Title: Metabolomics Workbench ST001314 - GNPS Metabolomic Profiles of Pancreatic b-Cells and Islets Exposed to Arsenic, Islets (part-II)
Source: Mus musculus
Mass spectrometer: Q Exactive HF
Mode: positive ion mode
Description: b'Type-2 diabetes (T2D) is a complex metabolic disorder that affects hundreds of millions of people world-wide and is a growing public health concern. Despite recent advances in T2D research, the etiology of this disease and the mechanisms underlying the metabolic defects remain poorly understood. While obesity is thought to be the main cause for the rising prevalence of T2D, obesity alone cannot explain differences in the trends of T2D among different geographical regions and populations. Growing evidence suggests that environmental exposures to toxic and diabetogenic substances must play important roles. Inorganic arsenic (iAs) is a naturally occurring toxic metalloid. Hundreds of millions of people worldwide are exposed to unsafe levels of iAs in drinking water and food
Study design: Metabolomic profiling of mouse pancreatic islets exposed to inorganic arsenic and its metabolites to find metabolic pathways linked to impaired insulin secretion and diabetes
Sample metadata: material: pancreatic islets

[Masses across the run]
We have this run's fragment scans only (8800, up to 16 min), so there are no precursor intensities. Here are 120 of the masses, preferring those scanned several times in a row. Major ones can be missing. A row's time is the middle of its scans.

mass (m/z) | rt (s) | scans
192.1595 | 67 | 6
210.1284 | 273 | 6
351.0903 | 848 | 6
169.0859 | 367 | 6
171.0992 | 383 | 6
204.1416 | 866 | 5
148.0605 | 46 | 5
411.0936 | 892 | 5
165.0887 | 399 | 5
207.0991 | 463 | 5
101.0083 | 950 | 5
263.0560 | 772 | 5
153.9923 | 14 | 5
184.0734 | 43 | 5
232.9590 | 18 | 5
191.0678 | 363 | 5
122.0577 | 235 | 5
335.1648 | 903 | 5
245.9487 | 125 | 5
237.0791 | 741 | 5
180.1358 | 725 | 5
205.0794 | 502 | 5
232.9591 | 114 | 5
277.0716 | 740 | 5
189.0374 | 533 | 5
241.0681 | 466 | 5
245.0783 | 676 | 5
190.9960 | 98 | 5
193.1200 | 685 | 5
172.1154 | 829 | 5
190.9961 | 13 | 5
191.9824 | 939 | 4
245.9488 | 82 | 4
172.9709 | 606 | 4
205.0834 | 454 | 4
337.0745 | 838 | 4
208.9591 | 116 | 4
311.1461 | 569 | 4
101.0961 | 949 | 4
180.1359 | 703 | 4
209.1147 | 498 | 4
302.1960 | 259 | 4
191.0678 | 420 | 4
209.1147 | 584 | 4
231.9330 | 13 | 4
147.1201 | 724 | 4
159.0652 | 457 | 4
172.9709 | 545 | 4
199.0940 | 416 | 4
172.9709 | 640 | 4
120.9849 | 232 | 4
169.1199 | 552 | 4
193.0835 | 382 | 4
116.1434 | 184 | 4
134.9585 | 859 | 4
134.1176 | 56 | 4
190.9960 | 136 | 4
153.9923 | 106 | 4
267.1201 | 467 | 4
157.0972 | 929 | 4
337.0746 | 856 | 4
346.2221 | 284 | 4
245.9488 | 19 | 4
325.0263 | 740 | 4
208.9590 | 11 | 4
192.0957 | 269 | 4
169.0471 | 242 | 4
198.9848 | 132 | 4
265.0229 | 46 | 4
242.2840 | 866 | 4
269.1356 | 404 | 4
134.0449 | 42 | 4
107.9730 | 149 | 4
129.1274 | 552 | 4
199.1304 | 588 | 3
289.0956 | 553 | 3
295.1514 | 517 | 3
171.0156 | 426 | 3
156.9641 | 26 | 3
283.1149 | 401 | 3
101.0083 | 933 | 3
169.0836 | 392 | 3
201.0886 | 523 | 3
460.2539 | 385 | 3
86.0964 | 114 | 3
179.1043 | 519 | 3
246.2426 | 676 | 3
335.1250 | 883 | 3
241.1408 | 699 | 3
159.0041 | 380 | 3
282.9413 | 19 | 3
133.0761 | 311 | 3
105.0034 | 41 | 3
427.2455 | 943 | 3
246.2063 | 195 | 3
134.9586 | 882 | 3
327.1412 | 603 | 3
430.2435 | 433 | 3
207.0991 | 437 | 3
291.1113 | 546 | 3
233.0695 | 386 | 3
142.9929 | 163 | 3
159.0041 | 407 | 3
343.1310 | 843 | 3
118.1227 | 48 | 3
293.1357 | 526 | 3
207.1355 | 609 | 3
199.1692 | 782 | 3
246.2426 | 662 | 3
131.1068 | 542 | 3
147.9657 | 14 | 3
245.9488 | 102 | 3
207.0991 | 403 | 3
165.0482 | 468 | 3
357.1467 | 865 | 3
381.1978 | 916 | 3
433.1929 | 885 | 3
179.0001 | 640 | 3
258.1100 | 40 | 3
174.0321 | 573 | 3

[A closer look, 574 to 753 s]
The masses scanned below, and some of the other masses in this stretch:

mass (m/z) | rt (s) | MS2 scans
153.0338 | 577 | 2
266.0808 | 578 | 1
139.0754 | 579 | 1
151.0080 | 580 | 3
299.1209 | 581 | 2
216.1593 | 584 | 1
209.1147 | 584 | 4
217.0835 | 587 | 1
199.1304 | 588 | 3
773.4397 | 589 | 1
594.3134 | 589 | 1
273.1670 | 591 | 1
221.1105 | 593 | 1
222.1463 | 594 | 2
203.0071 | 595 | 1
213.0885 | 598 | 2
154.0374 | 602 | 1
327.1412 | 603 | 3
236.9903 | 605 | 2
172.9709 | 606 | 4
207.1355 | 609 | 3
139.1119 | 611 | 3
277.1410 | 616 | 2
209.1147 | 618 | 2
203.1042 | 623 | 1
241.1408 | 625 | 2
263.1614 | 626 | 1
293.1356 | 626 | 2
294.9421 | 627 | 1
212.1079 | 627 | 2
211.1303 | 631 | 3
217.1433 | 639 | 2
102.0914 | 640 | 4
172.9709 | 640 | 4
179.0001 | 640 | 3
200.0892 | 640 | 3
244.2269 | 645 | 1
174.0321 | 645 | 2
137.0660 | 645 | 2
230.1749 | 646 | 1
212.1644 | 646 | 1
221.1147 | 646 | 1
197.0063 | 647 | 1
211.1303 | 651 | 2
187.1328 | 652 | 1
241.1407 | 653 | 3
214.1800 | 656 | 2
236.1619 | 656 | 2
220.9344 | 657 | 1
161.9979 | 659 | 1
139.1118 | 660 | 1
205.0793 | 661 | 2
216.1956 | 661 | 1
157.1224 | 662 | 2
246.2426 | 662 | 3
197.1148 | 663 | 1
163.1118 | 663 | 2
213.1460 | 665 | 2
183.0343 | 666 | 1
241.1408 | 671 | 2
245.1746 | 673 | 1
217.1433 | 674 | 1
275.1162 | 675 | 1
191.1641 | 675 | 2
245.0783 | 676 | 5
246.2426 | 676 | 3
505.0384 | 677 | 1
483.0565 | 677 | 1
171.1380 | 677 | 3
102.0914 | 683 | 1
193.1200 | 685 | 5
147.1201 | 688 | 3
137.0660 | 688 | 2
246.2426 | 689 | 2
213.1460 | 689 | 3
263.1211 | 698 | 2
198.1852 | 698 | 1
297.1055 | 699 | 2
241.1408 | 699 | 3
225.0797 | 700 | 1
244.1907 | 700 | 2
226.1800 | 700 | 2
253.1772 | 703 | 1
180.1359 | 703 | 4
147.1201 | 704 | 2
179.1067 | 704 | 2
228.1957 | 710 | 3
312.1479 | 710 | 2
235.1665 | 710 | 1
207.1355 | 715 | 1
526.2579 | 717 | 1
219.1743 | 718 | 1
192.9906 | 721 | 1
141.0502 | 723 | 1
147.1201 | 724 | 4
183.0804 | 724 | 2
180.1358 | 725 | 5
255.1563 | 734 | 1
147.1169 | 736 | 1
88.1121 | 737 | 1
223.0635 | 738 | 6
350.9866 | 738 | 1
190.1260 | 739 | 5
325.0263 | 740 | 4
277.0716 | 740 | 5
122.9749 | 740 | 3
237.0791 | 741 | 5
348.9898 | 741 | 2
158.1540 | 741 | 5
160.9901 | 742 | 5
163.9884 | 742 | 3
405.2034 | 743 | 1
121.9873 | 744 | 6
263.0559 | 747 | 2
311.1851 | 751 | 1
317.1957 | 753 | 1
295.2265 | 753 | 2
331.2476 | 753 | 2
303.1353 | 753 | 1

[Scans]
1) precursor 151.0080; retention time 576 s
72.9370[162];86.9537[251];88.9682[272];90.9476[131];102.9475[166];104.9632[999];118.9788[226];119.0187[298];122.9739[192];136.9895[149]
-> Likely inorganic or metal-containing ion. (p = 0.80)

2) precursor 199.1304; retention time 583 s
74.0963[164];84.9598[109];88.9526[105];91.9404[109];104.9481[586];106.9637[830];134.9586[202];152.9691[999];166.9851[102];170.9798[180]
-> Likely inorganic or metal-containing ion. (p = 0.80)

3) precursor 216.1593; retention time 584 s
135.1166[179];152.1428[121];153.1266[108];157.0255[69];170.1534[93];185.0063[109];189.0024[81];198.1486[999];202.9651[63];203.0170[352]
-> Likely formula C11H21NO3 ([M+H]+, ion C11H22NO3+). (p = 0.94).
Annotated peaks:
198.1486 = C11H20NO2+ loss of H2O
170.1534 = C10H20NO+ loss of CH2O2
153.1266 = C10H17O+ loss of CH5NO2
152.1428 = C10H18N+ loss of CH2O2 + H2O
135.1166 = C10H15+

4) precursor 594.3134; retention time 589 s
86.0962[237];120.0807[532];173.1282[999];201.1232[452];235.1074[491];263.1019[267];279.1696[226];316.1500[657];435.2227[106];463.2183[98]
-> Likely formula C28H43N5O9 ([M+H]+, ion C28H44N5O9+). (p = 1.00).
Annotated peaks:
463.2183 = C22H31N4O7+
435.2227 = C21H31N4O6+
316.1500 = C13H22N3O6+
279.1696 = C15H23N2O3+
263.1019 = C13H15N2O4+
235.1074 = C12H15N2O3+
201.1232 = C9H17N2O3+
173.1282 = C8H17N2O2+
120.0807 = C8H10N+
86.0962 = C5H12N+

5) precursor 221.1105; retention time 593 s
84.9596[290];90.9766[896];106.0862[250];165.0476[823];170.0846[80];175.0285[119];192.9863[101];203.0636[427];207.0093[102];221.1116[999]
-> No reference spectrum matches. No formula scored well. Losses from the precursor: C4H8 to 165.0476.

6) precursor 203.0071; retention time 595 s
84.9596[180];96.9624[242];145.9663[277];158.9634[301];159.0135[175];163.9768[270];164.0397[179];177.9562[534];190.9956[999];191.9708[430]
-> Likely inorganic or metal-containing ion. (p = 0.80)

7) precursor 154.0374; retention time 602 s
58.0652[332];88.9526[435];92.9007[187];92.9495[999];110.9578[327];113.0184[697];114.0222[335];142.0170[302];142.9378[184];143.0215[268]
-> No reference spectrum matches. No formula scored well.

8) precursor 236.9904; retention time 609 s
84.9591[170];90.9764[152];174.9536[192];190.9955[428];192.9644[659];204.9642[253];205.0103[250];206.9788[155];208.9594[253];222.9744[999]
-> Likely inorganic or metal-containing ion. (p = 0.80)

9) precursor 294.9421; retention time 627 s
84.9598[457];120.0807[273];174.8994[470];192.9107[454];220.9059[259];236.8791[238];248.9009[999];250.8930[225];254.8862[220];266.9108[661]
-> Likely salt cluster ion. (p = 0.80)

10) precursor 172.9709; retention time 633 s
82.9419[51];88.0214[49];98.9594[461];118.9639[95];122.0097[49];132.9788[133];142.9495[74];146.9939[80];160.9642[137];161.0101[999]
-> Likely inorganic or metal-containing ion. (p = 0.80)

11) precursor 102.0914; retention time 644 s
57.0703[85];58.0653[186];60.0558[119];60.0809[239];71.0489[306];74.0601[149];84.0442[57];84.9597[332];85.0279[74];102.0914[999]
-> Ion formula C5H12NO+; adduct and structure open. (p = 1.00).
Annotated peaks:
102.0914 = C5H12NO+ precursor
74.0601 = C3H8NO+ loss of C2H4
71.0489 = C4H7O+ loss of CH5N
60.0809 = C3H10N+ loss of C2H2O
58.0653 = C3H8N+ loss of C2H4O
57.0703 = C4H9+ loss of CH3NO

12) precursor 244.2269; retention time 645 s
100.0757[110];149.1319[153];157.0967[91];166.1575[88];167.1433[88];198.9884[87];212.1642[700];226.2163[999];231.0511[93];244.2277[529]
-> Likely formula C14H29NO2 ([M+H]+, ion C14H30NO2+). (p = 0.74).
Annotated peaks:
244.2277 = C14H30NO2+ precursor
226.2163 = C14H28NO+ loss of H2O
167.1433 = C11H19O+
149.1319 = C11H17+
100.0757 = C5H10NO+

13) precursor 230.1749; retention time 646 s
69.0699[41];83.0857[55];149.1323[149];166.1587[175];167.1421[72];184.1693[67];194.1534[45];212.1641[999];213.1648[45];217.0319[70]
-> Likely formula C12H23NO3 ([M+H]+, ion C12H24NO3+). (p = 0.97). Class: Fatty Acyls.
Possible structures for C12H23NO3 [M+H]+ (probability):
12-amino-12-oxododecanoic acid, NC(=O)CCCCCCCCCCC(=O)O (in silico) 21%
something else 79%
Annotated peaks:
212.1641 = C12H22NO2+ loss of H2O
194.1534 = C12H20NO+ loss of 2 H2O
184.1693 = C11H22NO+ loss of CH2O2
167.1421 = C11H19O+ loss of CH5NO2
166.1587 = C11H20N+ loss of CH2O2 + H2O
149.1323 = C11H17+
83.0857 = C6H11+
69.0699 = C5H9+

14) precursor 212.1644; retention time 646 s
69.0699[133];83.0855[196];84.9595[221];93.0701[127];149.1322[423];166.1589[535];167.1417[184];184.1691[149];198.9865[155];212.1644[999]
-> Comes out with scan 13, and together they fit one molecule, C12H23NO3, as [M+H]+ there and [M+H-H2O]+ here. That would make the ion C12H22NO2+.
Annotated peaks:
212.1644 = C12H22NO2+ precursor
184.1691 = C11H22NO+ loss of CO
166.1589 = C11H20N+ loss of CH2O2
149.1322 = C11H17+ loss of CH5NO2
93.0701 = C7H9+
83.0855 = C6H11+
69.0699 = C5H9+

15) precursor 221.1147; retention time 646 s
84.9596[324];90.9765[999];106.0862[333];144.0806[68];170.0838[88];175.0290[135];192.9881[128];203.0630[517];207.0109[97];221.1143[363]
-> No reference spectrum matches. No formula scored well.

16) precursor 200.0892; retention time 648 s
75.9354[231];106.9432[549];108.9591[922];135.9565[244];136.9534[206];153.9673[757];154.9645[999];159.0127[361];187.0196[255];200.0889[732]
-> Likely inorganic or metal-containing ion. (p = 0.80)

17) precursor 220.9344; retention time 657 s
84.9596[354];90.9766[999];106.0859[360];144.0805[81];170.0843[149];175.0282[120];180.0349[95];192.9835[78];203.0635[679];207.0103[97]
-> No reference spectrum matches. No formula scored well.

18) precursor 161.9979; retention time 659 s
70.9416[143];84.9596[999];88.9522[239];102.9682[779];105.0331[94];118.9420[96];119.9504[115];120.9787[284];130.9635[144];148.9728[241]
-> Likely inorganic or metal-containing ion. (p = 0.80)

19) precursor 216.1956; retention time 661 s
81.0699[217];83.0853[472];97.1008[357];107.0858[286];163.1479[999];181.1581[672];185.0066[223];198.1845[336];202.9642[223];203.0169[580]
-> Ion formula C12H26NO2+; adduct and structure open. (p = 1.00).
Annotated peaks:
198.1845 = C12H24NO+ loss of H2O
181.1581 = C12H21O+ loss of H2O + NH3
163.1479 = C12H19+ loss of 2 H2O + NH3
107.0858 = C8H11+
97.1008 = C7H13+
83.0853 = C6H11+
81.0699 = C6H9+

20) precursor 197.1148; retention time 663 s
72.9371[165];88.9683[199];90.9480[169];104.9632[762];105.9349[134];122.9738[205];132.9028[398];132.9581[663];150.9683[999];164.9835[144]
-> Likely inorganic or metal-containing ion. (p = 0.80)

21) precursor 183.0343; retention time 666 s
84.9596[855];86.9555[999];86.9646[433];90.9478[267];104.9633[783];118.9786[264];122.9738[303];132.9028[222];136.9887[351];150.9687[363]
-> Likely inorganic or metal-containing ion. (p = 0.80)

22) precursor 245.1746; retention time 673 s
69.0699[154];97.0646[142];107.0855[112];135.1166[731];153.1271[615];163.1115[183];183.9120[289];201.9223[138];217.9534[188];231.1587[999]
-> Likely formula C13H24O4 ([M+H]+, ion C13H25O4+). (p = 0.96). Class: Fatty Acyls.
Possible structures for C13H24O4 [M+H]+ (probability):
Dimethyl undecanedioate, COC(=O)CCCCCCCCCC(=O)OC 14%
12-methoxy-12-oxododecanoic acid, COC(=O)CCCCCCCCCCC(=O)O 4%
something else 82%
Annotated peaks:
231.1587 = C12H23O4+ loss of CH2
163.1115 = C11H15O+
153.1271 = C10H17O+ loss of C3H8O3
135.1166 = C10H15+
107.0855 = C8H11+
97.0646 = C6H9O+
69.0699 = C5H9+

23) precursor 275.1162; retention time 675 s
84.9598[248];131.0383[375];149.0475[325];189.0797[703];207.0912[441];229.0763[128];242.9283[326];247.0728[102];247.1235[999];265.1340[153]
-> Likely calcium adduct ion: CaC11H23O5+. (p = 0.63)

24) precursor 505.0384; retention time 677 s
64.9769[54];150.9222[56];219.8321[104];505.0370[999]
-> Ion formula C24H18NaO7S2+; adduct and structure open. Another ion of the same compound would help confirm this.

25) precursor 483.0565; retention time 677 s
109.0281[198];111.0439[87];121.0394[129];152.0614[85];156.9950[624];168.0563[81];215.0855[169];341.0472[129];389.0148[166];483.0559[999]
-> Tentatively O=S(=O)(c1ccc(O)cc1)c1ccc(Oc2ccc(S(=O)(=O)c3ccc(O)cc3)cc2)cc1 (C24H18O7S2, [M+H]+). (p = 0.53). Class: Benzene and substituted derivatives.
Possible structures for C24H18O7S2 [M+H]+ (probability):
O=S(=O)(c1ccc(O)cc1)c1ccc(Oc2ccc(S(=O)(=O)c3ccc(O)cc3)cc2)cc1 53%
O=S(=O)(c1ccc(O)cc1)c1ccccc1Oc1ccccc1S(=O)(=O)c1ccc(O)cc1 7%
something else 40%
Annotated peaks:
483.0559 = C24H19O7S2+ precursor
389.0148 = C18H13O6S2+ loss of C6H6O
341.0472 = C18H13O5S+
215.0855 = C17H11+
168.0563 = C12H8O+•
156.9950 = C6H5O3S+
152.0614 = C12H8+•
111.0439 = C6H7O2+
109.0281 = C6H5O2+

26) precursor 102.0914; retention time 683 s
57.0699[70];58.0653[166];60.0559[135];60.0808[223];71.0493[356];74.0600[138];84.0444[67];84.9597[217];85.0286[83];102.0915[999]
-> Ion formula C5H12NO+; adduct and structure open. (p = 1.00).
Annotated peaks:
102.0915 = C5H12NO+ precursor
74.0600 = C3H8NO+ loss of C2H4
71.0493 = C4H7O+ loss of CH5N
60.0808 = C3H10N+ loss of C2H2O
58.0653 = C3H8N+ loss of C2H4O
57.0699 = C4H9+ loss of CH3NO

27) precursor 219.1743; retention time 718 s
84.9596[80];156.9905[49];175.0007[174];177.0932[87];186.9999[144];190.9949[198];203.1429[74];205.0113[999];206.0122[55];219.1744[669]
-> Tentative composition C15H23O+. Some main peaks are unassigned, so the spectrum may be mixed.

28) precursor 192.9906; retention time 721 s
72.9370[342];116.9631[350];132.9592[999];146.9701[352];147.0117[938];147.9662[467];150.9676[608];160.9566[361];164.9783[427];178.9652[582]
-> Likely inorganic or metal-containing ion. (p = 0.80)

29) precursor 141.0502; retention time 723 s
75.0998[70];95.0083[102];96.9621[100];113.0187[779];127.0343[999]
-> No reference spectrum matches. No formula scored well. Losses from the precursor: C2H4 to 113.0187, C2H6O to 95.0083.

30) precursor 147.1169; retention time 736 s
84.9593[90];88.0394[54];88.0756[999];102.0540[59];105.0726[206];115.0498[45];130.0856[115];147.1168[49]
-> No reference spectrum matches. No formula scored well.

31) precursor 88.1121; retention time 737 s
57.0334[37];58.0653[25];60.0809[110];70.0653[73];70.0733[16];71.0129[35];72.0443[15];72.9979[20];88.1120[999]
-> Likely formula C5H13N ([M+H]+, ion C5H14N+).

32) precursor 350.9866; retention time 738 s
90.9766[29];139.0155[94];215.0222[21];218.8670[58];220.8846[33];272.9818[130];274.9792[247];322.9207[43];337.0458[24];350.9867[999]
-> Likely inorganic or metal-containing ion. (p = 0.80)

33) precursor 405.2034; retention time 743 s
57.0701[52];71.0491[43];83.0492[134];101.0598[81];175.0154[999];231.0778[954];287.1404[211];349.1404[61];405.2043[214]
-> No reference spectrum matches. Candidate ion formulas, none certain: C24H30NaO4+, score 0.23.

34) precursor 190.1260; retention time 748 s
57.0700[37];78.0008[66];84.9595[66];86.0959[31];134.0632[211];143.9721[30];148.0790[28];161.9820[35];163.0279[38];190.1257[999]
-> Tentative composition C9H20NOS+. (p = 0.82).
Annotated peaks:
190.1257 = C9H20NOS+ precursor
148.0790 = C6H14NOS+ loss of C3H6
134.0632 = C5H12NOS+ loss of C4H8
86.0959 = C5H12N+
78.0008 = CH4NOS+
57.0700 = C4H9+

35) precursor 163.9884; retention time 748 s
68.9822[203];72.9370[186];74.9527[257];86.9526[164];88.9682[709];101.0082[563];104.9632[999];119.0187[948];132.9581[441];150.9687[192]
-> Likely inorganic or metal-containing ion. (p = 0.80)

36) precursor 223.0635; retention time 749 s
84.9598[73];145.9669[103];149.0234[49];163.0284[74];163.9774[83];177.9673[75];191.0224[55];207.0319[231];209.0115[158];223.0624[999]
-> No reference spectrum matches. No formula scored well.

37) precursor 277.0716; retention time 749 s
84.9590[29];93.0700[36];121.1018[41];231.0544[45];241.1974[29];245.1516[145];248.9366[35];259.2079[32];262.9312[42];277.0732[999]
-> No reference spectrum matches. No formula scored well.

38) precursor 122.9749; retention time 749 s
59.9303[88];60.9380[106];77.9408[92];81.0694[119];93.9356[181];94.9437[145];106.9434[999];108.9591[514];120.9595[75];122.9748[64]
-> Likely inorganic or metal-containing ion. (p = 0.80)

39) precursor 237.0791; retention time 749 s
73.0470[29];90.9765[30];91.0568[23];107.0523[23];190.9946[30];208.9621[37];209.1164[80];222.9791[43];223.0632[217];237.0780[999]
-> Likely siloxane background ion. (p = 0.95)

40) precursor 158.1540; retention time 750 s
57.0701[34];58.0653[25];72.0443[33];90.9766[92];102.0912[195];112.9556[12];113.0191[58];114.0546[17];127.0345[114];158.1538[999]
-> Tentative composition C9H20NO+. (p = 0.67).
Annotated peaks:
158.1538 = C9H20NO+ precursor
102.0912 = C5H12NO+ loss of C4H8
72.0443 = C3H6NO+ loss of C6H14
58.0653 = C3H8N+
57.0701 = C4H9+

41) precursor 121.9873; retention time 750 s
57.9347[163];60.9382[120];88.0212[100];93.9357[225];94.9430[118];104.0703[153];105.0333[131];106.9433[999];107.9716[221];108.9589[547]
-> Likely inorganic or metal-containing ion. (p = 0.80)

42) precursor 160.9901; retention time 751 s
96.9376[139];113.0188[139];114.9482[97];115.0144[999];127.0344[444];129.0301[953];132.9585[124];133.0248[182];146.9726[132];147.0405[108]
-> Likely magnesium adduct ion: MgC7H5OS+. (p = 0.63)

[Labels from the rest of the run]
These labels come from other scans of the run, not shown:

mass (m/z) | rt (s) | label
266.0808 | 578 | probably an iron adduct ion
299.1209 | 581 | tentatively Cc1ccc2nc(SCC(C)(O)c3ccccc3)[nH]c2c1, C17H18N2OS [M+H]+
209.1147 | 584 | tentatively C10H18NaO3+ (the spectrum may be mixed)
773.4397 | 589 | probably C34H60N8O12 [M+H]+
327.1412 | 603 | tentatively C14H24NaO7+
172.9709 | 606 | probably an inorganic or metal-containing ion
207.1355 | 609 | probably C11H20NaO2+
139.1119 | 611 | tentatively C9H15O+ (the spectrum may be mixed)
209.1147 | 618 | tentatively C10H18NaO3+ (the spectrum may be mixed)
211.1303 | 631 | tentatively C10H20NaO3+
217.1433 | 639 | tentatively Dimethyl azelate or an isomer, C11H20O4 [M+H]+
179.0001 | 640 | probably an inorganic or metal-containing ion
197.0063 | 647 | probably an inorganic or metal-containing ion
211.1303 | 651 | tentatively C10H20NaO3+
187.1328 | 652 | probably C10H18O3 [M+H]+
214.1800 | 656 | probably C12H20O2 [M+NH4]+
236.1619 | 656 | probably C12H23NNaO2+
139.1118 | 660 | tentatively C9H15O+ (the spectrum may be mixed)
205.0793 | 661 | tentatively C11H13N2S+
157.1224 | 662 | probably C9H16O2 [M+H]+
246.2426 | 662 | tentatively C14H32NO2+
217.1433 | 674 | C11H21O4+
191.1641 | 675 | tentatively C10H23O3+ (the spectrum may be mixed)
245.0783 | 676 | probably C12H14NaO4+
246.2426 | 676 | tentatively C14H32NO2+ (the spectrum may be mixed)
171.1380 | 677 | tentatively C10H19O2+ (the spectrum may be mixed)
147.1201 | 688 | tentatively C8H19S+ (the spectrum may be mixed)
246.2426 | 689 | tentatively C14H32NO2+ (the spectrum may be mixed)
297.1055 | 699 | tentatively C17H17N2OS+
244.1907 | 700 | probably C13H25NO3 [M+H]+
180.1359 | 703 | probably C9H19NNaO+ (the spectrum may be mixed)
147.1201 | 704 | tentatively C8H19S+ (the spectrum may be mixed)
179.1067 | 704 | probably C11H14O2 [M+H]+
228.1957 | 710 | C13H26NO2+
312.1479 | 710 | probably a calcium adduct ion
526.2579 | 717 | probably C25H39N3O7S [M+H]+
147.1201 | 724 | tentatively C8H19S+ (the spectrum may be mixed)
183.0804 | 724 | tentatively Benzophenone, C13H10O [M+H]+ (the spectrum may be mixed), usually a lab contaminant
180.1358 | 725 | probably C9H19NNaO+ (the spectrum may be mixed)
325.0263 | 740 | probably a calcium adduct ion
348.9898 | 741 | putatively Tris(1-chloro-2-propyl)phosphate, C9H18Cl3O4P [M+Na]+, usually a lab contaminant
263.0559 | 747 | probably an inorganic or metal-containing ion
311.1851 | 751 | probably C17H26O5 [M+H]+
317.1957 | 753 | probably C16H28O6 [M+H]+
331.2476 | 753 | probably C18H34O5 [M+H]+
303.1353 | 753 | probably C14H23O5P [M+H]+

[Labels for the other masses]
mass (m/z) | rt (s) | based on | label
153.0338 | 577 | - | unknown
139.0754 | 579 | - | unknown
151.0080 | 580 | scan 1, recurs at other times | probably an inorganic or metal-containing ion (perhaps background, or a peak's tail)
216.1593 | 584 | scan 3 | probably C11H21NO3 [M+H]+
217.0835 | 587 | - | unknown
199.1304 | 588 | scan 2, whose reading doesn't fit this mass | unknown
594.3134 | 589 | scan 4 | probably C28H43N5O9 [M+H]+
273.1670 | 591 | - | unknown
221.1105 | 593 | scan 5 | unknown
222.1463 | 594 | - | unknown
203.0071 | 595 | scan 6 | probably an inorganic or metal-containing ion
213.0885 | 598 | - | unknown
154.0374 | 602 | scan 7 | unknown
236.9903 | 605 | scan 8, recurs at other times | probably an inorganic or metal-containing ion (perhaps background, or a peak's tail)
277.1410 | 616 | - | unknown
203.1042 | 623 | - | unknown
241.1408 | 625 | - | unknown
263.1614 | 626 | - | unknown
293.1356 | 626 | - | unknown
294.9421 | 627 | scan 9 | probably a salt cluster ion
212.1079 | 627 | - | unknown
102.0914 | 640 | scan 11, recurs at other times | C5H12NO+ (perhaps background, or a peak's tail)
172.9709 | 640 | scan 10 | probably an inorganic or metal-containing ion
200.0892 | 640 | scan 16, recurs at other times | probably an inorganic or metal-containing ion (perhaps background, or a peak's tail)
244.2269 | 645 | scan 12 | probably C14H29NO2 [M+H]+
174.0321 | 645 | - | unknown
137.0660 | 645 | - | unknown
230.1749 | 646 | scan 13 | probably C12H23NO3 [M+H]+
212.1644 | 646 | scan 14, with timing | probably [M+H-H2O]+ of the molecule that gives 230.1749 (C12H23NO3)
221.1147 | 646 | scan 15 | unknown
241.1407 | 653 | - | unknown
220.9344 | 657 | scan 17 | unknown
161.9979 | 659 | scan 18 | probably an inorganic or metal-containing ion
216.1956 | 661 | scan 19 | C12H26NO2+
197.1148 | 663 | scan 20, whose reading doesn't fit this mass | unknown
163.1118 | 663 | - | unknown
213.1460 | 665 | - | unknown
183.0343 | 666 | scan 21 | probably an inorganic or metal-containing ion
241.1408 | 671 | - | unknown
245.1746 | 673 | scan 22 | probably C13H24O4 [M+H]+
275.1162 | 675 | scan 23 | probably a calcium adduct ion
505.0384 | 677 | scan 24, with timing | probably [M+Na]+ of the molecule that gives 483.0565 (C24H18O7S2)
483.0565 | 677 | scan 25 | tentatively O=S(=O)(c1ccc(O)cc1)c1ccc(Oc2ccc(S(=O)(=O)c3ccc(O)cc3)cc2)cc1, C24H18O7S2 [M+H]+
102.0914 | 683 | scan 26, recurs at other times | C5H12NO+ (perhaps background, or a peak's tail)
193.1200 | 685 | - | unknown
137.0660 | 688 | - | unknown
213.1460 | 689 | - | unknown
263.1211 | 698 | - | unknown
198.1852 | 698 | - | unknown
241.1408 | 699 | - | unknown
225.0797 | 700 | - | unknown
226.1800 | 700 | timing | probably [M+H-H2O]+ of the molecule that gives 244.1907 (C13H25NO3)
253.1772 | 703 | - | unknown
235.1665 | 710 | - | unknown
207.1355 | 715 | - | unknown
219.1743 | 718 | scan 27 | tentatively C15H23O+ (the spectrum may be mixed)
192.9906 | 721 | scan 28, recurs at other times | probably an inorganic or metal-containing ion (perhaps background, or a peak's tail)
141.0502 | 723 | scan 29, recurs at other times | unknown (perhaps background, or a peak's tail)
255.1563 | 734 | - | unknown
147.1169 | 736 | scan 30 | unknown
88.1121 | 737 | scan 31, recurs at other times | probably C5H13N [M+H]+ (perhaps background, or a peak's tail)
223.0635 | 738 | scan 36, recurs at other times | unknown (perhaps background, or a peak's tail)
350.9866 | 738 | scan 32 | probably an inorganic or metal-containing ion
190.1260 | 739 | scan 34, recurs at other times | tentatively C9H20NOS+ (perhaps background, or a peak's tail)
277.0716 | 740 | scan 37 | unknown
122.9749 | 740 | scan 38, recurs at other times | probably an inorganic or metal-containing ion (perhaps background, or a peak's tail)
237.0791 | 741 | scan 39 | probably a siloxane background ion
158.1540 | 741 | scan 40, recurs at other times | tentatively C9H20NO+ (perhaps background, or a peak's tail)
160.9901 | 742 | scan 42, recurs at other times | probably a magnesium adduct ion (perhaps background, or a peak's tail)
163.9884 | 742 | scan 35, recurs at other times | probably an inorganic or metal-containing ion (perhaps background, or a peak's tail)
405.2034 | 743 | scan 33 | unknown
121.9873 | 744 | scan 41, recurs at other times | probably an inorganic or metal-containing ion (perhaps background, or a peak's tail)
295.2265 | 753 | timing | probably [M+H-2H2O]+ of the molecule that gives 331.2476 (C18H34O5)

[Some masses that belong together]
- At 646 s, 2 masses probably come from one molecule, C12H23NO3: 230.1749 [M+H]+ and 212.1644 [M+H-H2O]+.
- At 677 s, 2 masses probably come from one molecule, tentatively O=S(=O)(c1ccc(O)cc1)c1ccc(Oc2ccc(S(=O)(=O)c3ccc(O)cc3)cc2)cc1 (C24H18O7S2): 483.0565 [M+H]+ and 505.0384 [M+Na]+.
- At 700 s, 2 masses probably come from one molecule, C13H25NO3: 244.1907 [M+H]+ and 226.1800 [M+H-H2O]+.
- At 753 s, 2 masses probably come from one molecule, C18H34O5: 331.2476 [M+H]+ and 295.2265 [M+H-2H2O]+.